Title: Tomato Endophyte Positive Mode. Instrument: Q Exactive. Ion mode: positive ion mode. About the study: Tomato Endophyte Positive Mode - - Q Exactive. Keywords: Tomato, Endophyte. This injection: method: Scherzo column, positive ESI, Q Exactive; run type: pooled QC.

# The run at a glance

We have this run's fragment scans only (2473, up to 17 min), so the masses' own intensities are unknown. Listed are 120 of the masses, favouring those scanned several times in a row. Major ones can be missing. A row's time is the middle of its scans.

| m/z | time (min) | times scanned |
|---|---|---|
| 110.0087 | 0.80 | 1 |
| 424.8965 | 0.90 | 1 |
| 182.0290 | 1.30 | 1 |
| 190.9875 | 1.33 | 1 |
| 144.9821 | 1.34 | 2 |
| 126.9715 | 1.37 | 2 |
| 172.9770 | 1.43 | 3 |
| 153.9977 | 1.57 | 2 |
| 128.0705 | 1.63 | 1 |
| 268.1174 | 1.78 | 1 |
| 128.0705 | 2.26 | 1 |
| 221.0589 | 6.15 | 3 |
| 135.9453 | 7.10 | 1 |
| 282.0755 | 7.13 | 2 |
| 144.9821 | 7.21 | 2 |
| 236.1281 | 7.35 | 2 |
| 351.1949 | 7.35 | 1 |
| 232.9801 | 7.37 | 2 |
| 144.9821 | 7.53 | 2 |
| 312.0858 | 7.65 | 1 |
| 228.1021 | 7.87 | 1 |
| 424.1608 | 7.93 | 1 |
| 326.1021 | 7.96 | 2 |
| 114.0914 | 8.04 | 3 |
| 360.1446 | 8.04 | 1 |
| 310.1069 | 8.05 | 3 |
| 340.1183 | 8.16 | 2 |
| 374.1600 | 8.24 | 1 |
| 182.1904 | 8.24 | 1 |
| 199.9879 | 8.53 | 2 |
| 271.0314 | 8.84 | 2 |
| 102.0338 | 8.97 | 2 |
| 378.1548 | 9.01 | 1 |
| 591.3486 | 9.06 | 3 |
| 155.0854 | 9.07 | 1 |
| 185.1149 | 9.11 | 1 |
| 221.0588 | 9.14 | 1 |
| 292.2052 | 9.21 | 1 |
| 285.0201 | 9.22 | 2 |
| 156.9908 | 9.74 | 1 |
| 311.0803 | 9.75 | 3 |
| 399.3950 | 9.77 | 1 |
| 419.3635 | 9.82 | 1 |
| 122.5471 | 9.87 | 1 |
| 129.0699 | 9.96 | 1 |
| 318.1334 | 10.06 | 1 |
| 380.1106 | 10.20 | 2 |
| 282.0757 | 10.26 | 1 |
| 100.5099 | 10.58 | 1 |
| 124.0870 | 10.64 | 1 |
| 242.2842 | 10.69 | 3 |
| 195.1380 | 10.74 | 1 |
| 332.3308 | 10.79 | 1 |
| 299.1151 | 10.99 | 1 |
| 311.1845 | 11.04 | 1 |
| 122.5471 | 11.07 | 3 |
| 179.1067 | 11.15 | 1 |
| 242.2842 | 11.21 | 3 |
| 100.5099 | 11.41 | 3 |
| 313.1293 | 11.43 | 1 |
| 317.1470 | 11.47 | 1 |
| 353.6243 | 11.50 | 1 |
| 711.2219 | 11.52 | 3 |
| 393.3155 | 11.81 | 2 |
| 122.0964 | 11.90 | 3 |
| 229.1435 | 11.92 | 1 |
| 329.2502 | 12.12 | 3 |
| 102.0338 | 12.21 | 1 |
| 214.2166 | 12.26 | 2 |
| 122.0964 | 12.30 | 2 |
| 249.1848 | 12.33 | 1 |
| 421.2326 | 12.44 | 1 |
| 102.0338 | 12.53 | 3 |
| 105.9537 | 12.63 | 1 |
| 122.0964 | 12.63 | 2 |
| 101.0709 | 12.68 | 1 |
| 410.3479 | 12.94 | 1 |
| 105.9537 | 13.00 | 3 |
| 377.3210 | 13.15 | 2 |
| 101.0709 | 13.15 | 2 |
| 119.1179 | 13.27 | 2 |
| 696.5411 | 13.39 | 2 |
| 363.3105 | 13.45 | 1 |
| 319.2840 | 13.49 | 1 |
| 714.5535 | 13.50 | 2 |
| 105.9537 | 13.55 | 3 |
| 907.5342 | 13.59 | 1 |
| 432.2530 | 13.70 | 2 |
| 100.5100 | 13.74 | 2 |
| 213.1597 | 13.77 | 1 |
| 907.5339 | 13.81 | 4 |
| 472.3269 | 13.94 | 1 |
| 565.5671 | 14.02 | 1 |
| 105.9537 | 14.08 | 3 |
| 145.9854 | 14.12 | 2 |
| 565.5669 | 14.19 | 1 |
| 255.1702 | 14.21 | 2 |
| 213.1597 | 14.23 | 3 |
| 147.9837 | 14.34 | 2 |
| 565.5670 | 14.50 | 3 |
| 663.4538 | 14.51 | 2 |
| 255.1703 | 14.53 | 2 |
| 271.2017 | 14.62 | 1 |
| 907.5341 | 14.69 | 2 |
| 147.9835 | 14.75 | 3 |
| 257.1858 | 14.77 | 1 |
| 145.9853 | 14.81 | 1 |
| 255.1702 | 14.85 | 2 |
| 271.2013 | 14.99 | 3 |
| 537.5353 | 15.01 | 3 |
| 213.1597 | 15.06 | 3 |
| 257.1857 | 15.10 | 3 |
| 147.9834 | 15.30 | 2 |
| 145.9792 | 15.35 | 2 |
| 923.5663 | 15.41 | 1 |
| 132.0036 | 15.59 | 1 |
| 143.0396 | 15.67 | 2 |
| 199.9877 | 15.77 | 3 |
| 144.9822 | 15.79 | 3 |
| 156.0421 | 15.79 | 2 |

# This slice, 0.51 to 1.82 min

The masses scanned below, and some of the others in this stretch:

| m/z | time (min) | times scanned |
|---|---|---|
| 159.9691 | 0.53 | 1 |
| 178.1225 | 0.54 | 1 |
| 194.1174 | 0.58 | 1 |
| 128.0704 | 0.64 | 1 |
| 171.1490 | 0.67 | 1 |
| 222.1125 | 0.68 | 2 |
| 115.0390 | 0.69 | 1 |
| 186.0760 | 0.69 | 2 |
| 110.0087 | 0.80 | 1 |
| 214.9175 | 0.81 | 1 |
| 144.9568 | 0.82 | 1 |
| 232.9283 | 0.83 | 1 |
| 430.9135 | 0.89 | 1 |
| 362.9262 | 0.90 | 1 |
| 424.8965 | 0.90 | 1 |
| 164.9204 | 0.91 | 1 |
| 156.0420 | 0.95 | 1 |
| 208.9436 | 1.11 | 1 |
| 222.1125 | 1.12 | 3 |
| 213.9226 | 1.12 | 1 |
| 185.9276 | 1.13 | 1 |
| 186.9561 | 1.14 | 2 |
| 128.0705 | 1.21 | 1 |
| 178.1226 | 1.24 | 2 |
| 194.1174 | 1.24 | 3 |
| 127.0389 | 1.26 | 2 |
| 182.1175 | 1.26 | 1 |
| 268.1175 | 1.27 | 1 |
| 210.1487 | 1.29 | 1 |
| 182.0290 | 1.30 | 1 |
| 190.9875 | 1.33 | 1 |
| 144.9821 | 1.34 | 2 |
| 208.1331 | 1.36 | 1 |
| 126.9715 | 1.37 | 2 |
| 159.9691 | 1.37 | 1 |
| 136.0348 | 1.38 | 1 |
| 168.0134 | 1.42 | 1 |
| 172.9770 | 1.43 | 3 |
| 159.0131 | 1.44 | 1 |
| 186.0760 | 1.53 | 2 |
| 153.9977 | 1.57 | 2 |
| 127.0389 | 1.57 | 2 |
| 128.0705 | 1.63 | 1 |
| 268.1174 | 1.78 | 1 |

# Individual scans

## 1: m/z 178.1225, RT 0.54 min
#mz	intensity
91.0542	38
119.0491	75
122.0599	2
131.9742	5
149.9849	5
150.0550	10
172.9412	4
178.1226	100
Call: Ion formula C11H16NO+; adduct and structure open.
Ranked candidates for C11H16NO [M]+:
- [(E)-2-(4-hydroxyphenyl)ethenyl]-trimethylazanium, C[N+](C)(C)C=Cc1ccc(O)cc1 0.12
- trimethyl(phenacyl)azanium, C[N+](C)(C)CC(=O)c1ccccc1 0.10
- trimethyl-(4-methylbenzoyl)azanium, Cc1ccc(C(=O)[N+](C)(C)C)cc1 0.06
- (2-formylphenyl)methyl-trimethylazanium, C[N+](C)(C)Cc1ccccc1C=O 0.05
- other 0.67
Peak assignments:
- m/z 178.1226 C11H16NO+ precursor
- m/z 119.0491 C8H7O+ (loss of C3H9N)
- m/z 91.0542 C7H7+ (loss of C4H9NO)

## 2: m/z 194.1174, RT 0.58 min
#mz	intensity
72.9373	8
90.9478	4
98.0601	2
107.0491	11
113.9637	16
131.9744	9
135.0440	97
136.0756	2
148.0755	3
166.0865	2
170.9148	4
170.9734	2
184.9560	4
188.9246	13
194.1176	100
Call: Ion formula C11H16NO2+; adduct and structure open.
Peak assignments:
- m/z 194.1176 C11H16NO2+ precursor
- m/z 135.0440 C8H7O2+ (loss of C3H9N)
- m/z 107.0491 C7H7O+ (loss of C4H9NO)

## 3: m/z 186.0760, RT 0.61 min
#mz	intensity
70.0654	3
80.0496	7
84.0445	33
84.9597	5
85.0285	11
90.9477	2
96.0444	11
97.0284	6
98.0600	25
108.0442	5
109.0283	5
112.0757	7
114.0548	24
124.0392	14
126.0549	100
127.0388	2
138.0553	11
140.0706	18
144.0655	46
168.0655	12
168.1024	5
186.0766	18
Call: Ion formula C8H12NO4+; adduct and structure open.
Peak assignments:
- m/z 186.0766 C8H12NO4+ precursor
- m/z 168.0655 C8H10NO3+ (loss of H2O)
- m/z 144.0655 C6H10NO3+ (loss of C2H2O)
- m/z 140.0706 C7H10NO2+ (loss of CH2O2)
- m/z 138.0553 C7H8NO2+ (loss of CH4O2)
- m/z 126.0549 C6H8NO2+ (loss of C2H4O2)
- m/z 124.0392 C6H6NO2+ (loss of C2H6O2)
- m/z 114.0548 C5H8NO2+ (loss of C3H4O2)
- m/z 112.0757 C6H10NO+ (loss of C2H2O3)
- m/z 109.0283 C6H5O2+ (loss of C2H7NO2)
- m/z 108.0442 C6H6NO+ (loss of C2H6O3)
- m/z 98.0600 C5H8NO+ (loss of C3H4O3)
- m/z 97.0284 C5H5O2+ (loss of C3H7NO2)
- m/z 96.0444 C5H6NO+ (loss of C3H6O3)
- m/z 85.0285 C4H5O2+ (loss of C4H7NO2)
- m/z 84.0445 C4H6NO+ (loss of C4H6O3)
- m/z 80.0496 C5H6N+ (loss of C3H6O4)

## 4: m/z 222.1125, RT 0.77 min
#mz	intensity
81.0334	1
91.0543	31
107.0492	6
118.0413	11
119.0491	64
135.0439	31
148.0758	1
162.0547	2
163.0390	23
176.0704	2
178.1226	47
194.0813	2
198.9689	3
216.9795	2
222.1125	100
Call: Ion formula C12H16NO3+; adduct and structure open.
Peak assignments:
- m/z 222.1125 C12H16NO3+ precursor
- m/z 178.1226 C11H16NO+ (loss of CO2)
- m/z 163.0390 C9H7O3+ (loss of C3H9N)
- m/z 135.0439 C8H7O2+ (loss of C4H9NO)
- m/z 119.0491 C8H7O+ (loss of C4H9NO2)
- m/z 118.0413 C8H6O+•
- m/z 107.0492 C7H7O+ (loss of C5H9NO2)
- m/z 91.0543 C7H7+ (loss of C5H9NO3)

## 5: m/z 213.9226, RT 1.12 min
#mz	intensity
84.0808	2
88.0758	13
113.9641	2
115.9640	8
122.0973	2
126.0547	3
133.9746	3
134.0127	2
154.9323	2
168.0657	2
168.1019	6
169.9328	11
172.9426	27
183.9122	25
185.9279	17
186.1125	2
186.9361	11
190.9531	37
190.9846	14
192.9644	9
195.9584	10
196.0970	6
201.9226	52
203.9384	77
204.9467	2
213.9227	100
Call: Reads as inorganic or metal-containing ion.

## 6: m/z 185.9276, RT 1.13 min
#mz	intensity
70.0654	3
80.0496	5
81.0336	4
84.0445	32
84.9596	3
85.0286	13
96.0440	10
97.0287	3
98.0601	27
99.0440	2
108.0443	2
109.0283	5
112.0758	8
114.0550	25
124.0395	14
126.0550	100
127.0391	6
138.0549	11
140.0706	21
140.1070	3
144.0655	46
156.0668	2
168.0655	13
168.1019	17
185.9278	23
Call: Not annotated.

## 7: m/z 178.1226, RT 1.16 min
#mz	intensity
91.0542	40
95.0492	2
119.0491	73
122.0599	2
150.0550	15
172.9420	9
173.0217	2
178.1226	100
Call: Ion formula C11H16NO+; adduct and structure open.
Ranked candidates for C11H16NO [M]+:
- [(E)-2-(4-hydroxyphenyl)ethenyl]-trimethylazanium, C[N+](C)(C)C=Cc1ccc(O)cc1 0.12
- trimethyl(phenacyl)azanium, C[N+](C)(C)CC(=O)c1ccccc1 0.10
- trimethyl-(4-methylbenzoyl)azanium, Cc1ccc(C(=O)[N+](C)(C)C)cc1 0.06
- (2-formylphenyl)methyl-trimethylazanium, C[N+](C)(C)Cc1ccccc1C=O 0.05
- other 0.67
Peak assignments:
- m/z 178.1226 C11H16NO+ precursor
- m/z 119.0491 C8H7O+ (loss of C3H9N)
- m/z 91.0542 C7H7+ (loss of C4H9NO)

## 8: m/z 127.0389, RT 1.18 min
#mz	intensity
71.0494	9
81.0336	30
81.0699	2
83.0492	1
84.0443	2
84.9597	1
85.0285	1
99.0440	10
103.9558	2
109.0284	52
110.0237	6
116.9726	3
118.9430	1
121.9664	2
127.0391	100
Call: Ion formula C6H7O3+; adduct and structure open.
Peak assignments:
- m/z 127.0391 C6H7O3+ precursor
- m/z 109.0284 C6H5O2+ (loss of H2O)
- m/z 99.0440 C5H7O2+ (loss of CO)
- m/z 81.0336 C5H5O+ (loss of CH2O2)
- m/z 71.0494 C4H7O+ (loss of C2O2)

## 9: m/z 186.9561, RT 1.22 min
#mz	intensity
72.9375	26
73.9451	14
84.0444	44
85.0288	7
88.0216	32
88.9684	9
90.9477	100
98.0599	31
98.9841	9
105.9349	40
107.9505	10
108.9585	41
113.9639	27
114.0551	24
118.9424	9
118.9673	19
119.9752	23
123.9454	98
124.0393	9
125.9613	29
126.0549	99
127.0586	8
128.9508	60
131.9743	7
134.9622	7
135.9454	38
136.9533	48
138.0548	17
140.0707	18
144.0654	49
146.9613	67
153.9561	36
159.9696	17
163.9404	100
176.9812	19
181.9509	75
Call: Reads as inorganic or metal-containing ion.

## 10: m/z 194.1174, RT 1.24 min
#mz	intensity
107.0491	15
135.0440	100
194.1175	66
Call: Ion formula C11H16NO2+; adduct and structure open.
Peak assignments:
- m/z 194.1175 C11H16NO2+ precursor
- m/z 135.0440 C8H7O2+ (loss of C3H9N)
- m/z 107.0491 C7H7O+ (loss of C4H9NO)

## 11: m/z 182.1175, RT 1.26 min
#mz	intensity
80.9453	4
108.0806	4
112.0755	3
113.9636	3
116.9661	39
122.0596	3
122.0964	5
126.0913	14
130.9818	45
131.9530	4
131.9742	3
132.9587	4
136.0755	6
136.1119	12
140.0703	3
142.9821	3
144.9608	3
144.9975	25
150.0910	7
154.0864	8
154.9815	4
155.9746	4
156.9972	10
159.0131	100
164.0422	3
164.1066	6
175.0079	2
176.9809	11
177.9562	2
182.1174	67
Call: Ion formula probably C10H16NO2+. This ion alone may not settle the call. Much of the strong signal is not assigned to this ion.

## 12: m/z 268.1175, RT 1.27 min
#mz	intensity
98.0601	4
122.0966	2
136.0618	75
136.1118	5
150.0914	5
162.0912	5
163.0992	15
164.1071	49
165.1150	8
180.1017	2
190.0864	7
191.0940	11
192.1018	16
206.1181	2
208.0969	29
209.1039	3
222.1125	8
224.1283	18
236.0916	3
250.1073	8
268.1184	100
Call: Likely formula C13H17NO5 ([M+H]+, ion C13H18NO5+).
Peak assignments:
- m/z 268.1184 C13H18NO5+ precursor
- m/z 250.1073 C13H16NO4+ (loss of H2O)
- m/z 224.1283 C12H18NO3+ (loss of CO2)
- m/z 222.1125 C12H16NO3+ (loss of CH2O2)
- m/z 208.0969 C11H14NO3+ (loss of C2H4O2)
- m/z 192.1018 C11H14NO2+ (loss of C2H4O3)
- m/z 191.0940 C11H13NO2+•
- m/z 190.0864 C11H12NO2+ (loss of C2H6O3)
- m/z 165.1150 C10H15NO+•
- m/z 164.1071 C10H14NO+ (loss of C3H4O4)
- m/z 163.0992 C10H13NO+•
- m/z 162.0912 C10H12NO+ (loss of C3H6O4)
- m/z 150.0914 C9H12NO+ (loss of C4H6O4)
- m/z 136.1118 C9H14N+ (loss of C4H4O5)
- m/z 98.0601 C5H8NO+ (loss of C8H10O4)

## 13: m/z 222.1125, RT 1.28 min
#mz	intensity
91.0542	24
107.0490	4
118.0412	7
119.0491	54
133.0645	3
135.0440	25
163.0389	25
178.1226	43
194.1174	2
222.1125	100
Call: Ion formula C12H16NO3+; adduct and structure open.
Peak assignments:
- m/z 222.1125 C12H16NO3+ precursor
- m/z 178.1226 C11H16NO+ (loss of CO2)
- m/z 163.0389 C9H7O3+ (loss of C3H9N)
- m/z 135.0440 C8H7O2+ (loss of C4H9NO)
- m/z 133.0645 C9H9O+ (loss of C3H7NO2)
- m/z 119.0491 C8H7O+ (loss of C4H9NO2)
- m/z 118.0412 C8H6O+•
- m/z 107.0490 C7H7O+ (loss of C5H9NO2)
- m/z 91.0542 C7H7+ (loss of C5H9NO3)

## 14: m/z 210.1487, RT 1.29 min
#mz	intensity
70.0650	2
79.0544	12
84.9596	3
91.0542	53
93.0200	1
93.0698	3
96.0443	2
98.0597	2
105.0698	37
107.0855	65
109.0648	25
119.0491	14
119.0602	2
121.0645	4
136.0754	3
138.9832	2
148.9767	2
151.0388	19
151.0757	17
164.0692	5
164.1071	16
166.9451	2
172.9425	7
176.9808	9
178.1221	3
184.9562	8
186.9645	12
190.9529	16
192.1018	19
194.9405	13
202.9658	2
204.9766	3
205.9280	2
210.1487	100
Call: Ion formula C12H20NO2+; adduct and structure open.
Peak assignments:
- m/z 210.1487 C12H20NO2+ precursor
- m/z 178.1221 C11H16NO+ (loss of CH4O)
- m/z 164.1071 C10H14NO+ (loss of C2H6O)
- m/z 151.0757 C9H11O2+ (loss of C3H9N)
- m/z 136.0754 C8H10NO+ (loss of C4H10O)
- m/z 121.0645 C8H9O+ (loss of C4H11NO)
- m/z 109.0648 C7H9O+ (loss of C5H11NO)
- m/z 107.0855 C8H11+ (loss of C4H9NO2)
- m/z 105.0698 C8H9+ (loss of C4H11NO2)
- m/z 93.0698 C7H9+ (loss of C5H11NO2)
- m/z 91.0542 C7H7+ (loss of C5H13NO2)
- m/z 79.0544 C6H7+ (loss of C6H13NO2)

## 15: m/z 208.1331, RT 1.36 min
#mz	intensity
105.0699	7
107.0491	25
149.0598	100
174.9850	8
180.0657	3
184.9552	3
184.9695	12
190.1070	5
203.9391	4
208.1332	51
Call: Ion formula C12H18NO2+; adduct and structure open.
Ranked candidates:
- C[N+](C)(C)Cc1ccc(CC(=O)O)cc1 as [M]+ (in silico) 0.10
- Phenylalanine betaine, C[N+](C)(C)C(Cc1ccccc1)C(=O)[O-] as [M]+ 0.05
- other 0.85
Peak assignments:
- m/z 208.1332 C12H18NO2+ precursor
- m/z 149.0598 C9H9O2+ (loss of C3H9N)
- m/z 107.0491 C7H7O+ (loss of C5H11NO)
- m/z 105.0699 C8H9+ (loss of C4H9NO2)

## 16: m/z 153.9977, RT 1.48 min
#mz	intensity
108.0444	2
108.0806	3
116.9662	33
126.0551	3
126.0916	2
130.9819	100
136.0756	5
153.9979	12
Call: Reads as inorganic or metal-containing ion.

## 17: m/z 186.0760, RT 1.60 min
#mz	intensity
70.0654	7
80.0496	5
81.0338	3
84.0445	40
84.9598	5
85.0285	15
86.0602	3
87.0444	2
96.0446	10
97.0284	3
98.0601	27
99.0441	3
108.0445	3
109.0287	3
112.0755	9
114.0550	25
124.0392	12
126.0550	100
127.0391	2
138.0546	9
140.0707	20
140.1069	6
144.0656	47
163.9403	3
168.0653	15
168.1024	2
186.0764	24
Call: Ion formula C8H12NO4+; adduct and structure open.
Peak assignments:
- m/z 186.0764 C8H12NO4+ precursor
- m/z 168.0653 C8H10NO3+ (loss of H2O)
- m/z 144.0656 C6H10NO3+ (loss of C2H2O)
- m/z 140.0707 C7H10NO2+ (loss of CH2O2)
- m/z 138.0546 C7H8NO2+ (loss of CH4O2)
- m/z 126.0550 C6H8NO2+ (loss of C2H4O2)
- m/z 124.0392 C6H6NO2+ (loss of C2H6O2)
- m/z 114.0550 C5H8NO2+ (loss of C3H4O2)
- m/z 112.0755 C6H10NO+ (loss of C2H2O3)
- m/z 98.0601 C5H8NO+ (loss of C3H4O3)
- m/z 96.0446 C5H6NO+ (loss of C3H6O3)
- m/z 85.0285 C4H5O2+ (loss of C4H7NO2)
- m/z 84.0445 C4H6NO+ (loss of C4H6O3)
- m/z 80.0496 C5H6N+ (loss of C3H6O4)
- m/z 70.0654 C4H8N+ (loss of C4H4O4)

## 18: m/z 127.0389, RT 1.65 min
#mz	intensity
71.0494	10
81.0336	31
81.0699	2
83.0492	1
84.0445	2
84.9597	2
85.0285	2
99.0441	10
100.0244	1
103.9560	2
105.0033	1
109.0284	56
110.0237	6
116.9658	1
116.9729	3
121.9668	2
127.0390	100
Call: Ion formula C6H7O3+; adduct and structure open.
Peak assignments:
- m/z 127.0390 C6H7O3+ precursor
- m/z 109.0284 C6H5O2+ (loss of H2O)
- m/z 99.0441 C5H7O2+ (loss of CO)
- m/z 81.0336 C5H5O+ (loss of CH2O2)
- m/z 71.0494 C4H7O+ (loss of C2O2)

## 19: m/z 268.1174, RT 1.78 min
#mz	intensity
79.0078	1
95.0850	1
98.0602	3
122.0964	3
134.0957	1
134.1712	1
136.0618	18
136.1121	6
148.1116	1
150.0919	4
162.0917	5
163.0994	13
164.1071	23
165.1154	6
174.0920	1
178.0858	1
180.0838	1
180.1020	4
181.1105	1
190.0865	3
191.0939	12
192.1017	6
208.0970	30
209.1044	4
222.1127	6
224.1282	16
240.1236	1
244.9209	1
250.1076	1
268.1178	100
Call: Likely formula C13H17NO5 ([M+H]+, ion C13H18NO5+).
Peak assignments:
- m/z 268.1178 C13H18NO5+ precursor
- m/z 250.1076 C13H16NO4+ (loss of H2O)
- m/z 224.1282 C12H18NO3+ (loss of CO2)
- m/z 222.1127 C12H16NO3+ (loss of CH2O2)
- m/z 209.1044 C11H15NO3+•
- m/z 208.0970 C11H14NO3+ (loss of C2H4O2)
- m/z 192.1017 C11H14NO2+ (loss of C2H4O3)
- m/z 191.0939 C11H13NO2+•
- m/z 190.0865 C11H12NO2+ (loss of C2H6O3)
- m/z 180.1020 C10H14NO2+ (loss of C3H4O3)
- m/z 165.1154 C10H15NO+•
- m/z 164.1071 C10H14NO+ (loss of C3H4O4)
- m/z 163.0994 C10H13NO+•
- m/z 162.0917 C10H12NO+ (loss of C3H6O4)
- m/z 150.0919 C9H12NO+ (loss of C4H6O4)
- m/z 136.1121 C9H14N+ (loss of C4H4O5)
- m/z 122.0964 C8H12N+ (loss of C5H6O5)
- m/z 98.0602 C5H8NO+ (loss of C8H10O4)

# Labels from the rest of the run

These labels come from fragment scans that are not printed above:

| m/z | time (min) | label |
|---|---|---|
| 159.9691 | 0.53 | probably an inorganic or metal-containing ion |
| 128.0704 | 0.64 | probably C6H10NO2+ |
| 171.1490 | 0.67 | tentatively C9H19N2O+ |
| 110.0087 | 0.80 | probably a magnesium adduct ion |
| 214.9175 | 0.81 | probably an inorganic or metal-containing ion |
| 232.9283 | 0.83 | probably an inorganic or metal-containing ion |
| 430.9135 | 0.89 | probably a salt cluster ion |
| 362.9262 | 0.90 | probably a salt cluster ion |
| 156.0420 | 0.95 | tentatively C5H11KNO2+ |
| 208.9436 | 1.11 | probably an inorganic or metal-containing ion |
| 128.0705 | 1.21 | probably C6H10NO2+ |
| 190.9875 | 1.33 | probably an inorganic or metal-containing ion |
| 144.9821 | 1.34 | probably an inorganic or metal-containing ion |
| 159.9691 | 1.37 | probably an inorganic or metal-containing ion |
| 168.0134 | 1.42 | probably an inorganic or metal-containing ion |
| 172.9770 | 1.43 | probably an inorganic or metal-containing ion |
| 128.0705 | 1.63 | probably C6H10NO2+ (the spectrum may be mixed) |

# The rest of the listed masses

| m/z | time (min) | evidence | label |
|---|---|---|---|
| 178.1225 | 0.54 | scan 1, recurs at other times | C11H16NO+ (perhaps background, or a peak's tail) |
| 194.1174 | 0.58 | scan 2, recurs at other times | C11H16NO2+ (perhaps background, or a peak's tail) |
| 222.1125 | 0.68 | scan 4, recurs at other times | C12H16NO3+ (perhaps background, or a peak's tail) |
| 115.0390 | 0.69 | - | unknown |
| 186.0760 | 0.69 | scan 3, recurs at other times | C8H12NO4+ (perhaps background, or a peak's tail) |
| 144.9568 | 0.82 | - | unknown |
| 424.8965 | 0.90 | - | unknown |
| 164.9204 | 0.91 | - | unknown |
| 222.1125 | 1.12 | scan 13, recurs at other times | C12H16NO3+ (perhaps background, or a peak's tail) |
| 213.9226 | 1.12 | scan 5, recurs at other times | probably an inorganic or metal-containing ion (perhaps background, or a peak's tail) |
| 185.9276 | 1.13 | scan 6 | unknown |
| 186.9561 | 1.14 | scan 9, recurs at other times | probably an inorganic or metal-containing ion (perhaps background, or a peak's tail) |
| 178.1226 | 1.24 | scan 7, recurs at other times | C11H16NO+ (perhaps background, or a peak's tail) |
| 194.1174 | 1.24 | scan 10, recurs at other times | C11H16NO2+ (perhaps background, or a peak's tail) |
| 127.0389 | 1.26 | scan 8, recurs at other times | C6H7O3+ (perhaps background, or a peak's tail) |
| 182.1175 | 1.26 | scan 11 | tentatively C10H16NO2+ (the spectrum may be mixed) |
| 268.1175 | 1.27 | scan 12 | probably C13H17NO5 [M+H]+ |
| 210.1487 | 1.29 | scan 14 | C12H20NO2+ |
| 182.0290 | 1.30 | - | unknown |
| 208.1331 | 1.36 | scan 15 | C12H18NO2+ |
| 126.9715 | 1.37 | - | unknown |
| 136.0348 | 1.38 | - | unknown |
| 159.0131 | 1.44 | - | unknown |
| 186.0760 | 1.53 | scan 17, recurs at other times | C8H12NO4+ (perhaps background, or a peak's tail) |
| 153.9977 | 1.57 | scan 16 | probably an inorganic or metal-containing ion |
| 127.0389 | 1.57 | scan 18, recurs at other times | C6H7O3+ (perhaps background, or a peak's tail) |
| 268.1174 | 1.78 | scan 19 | probably C13H17NO5 [M+H]+ |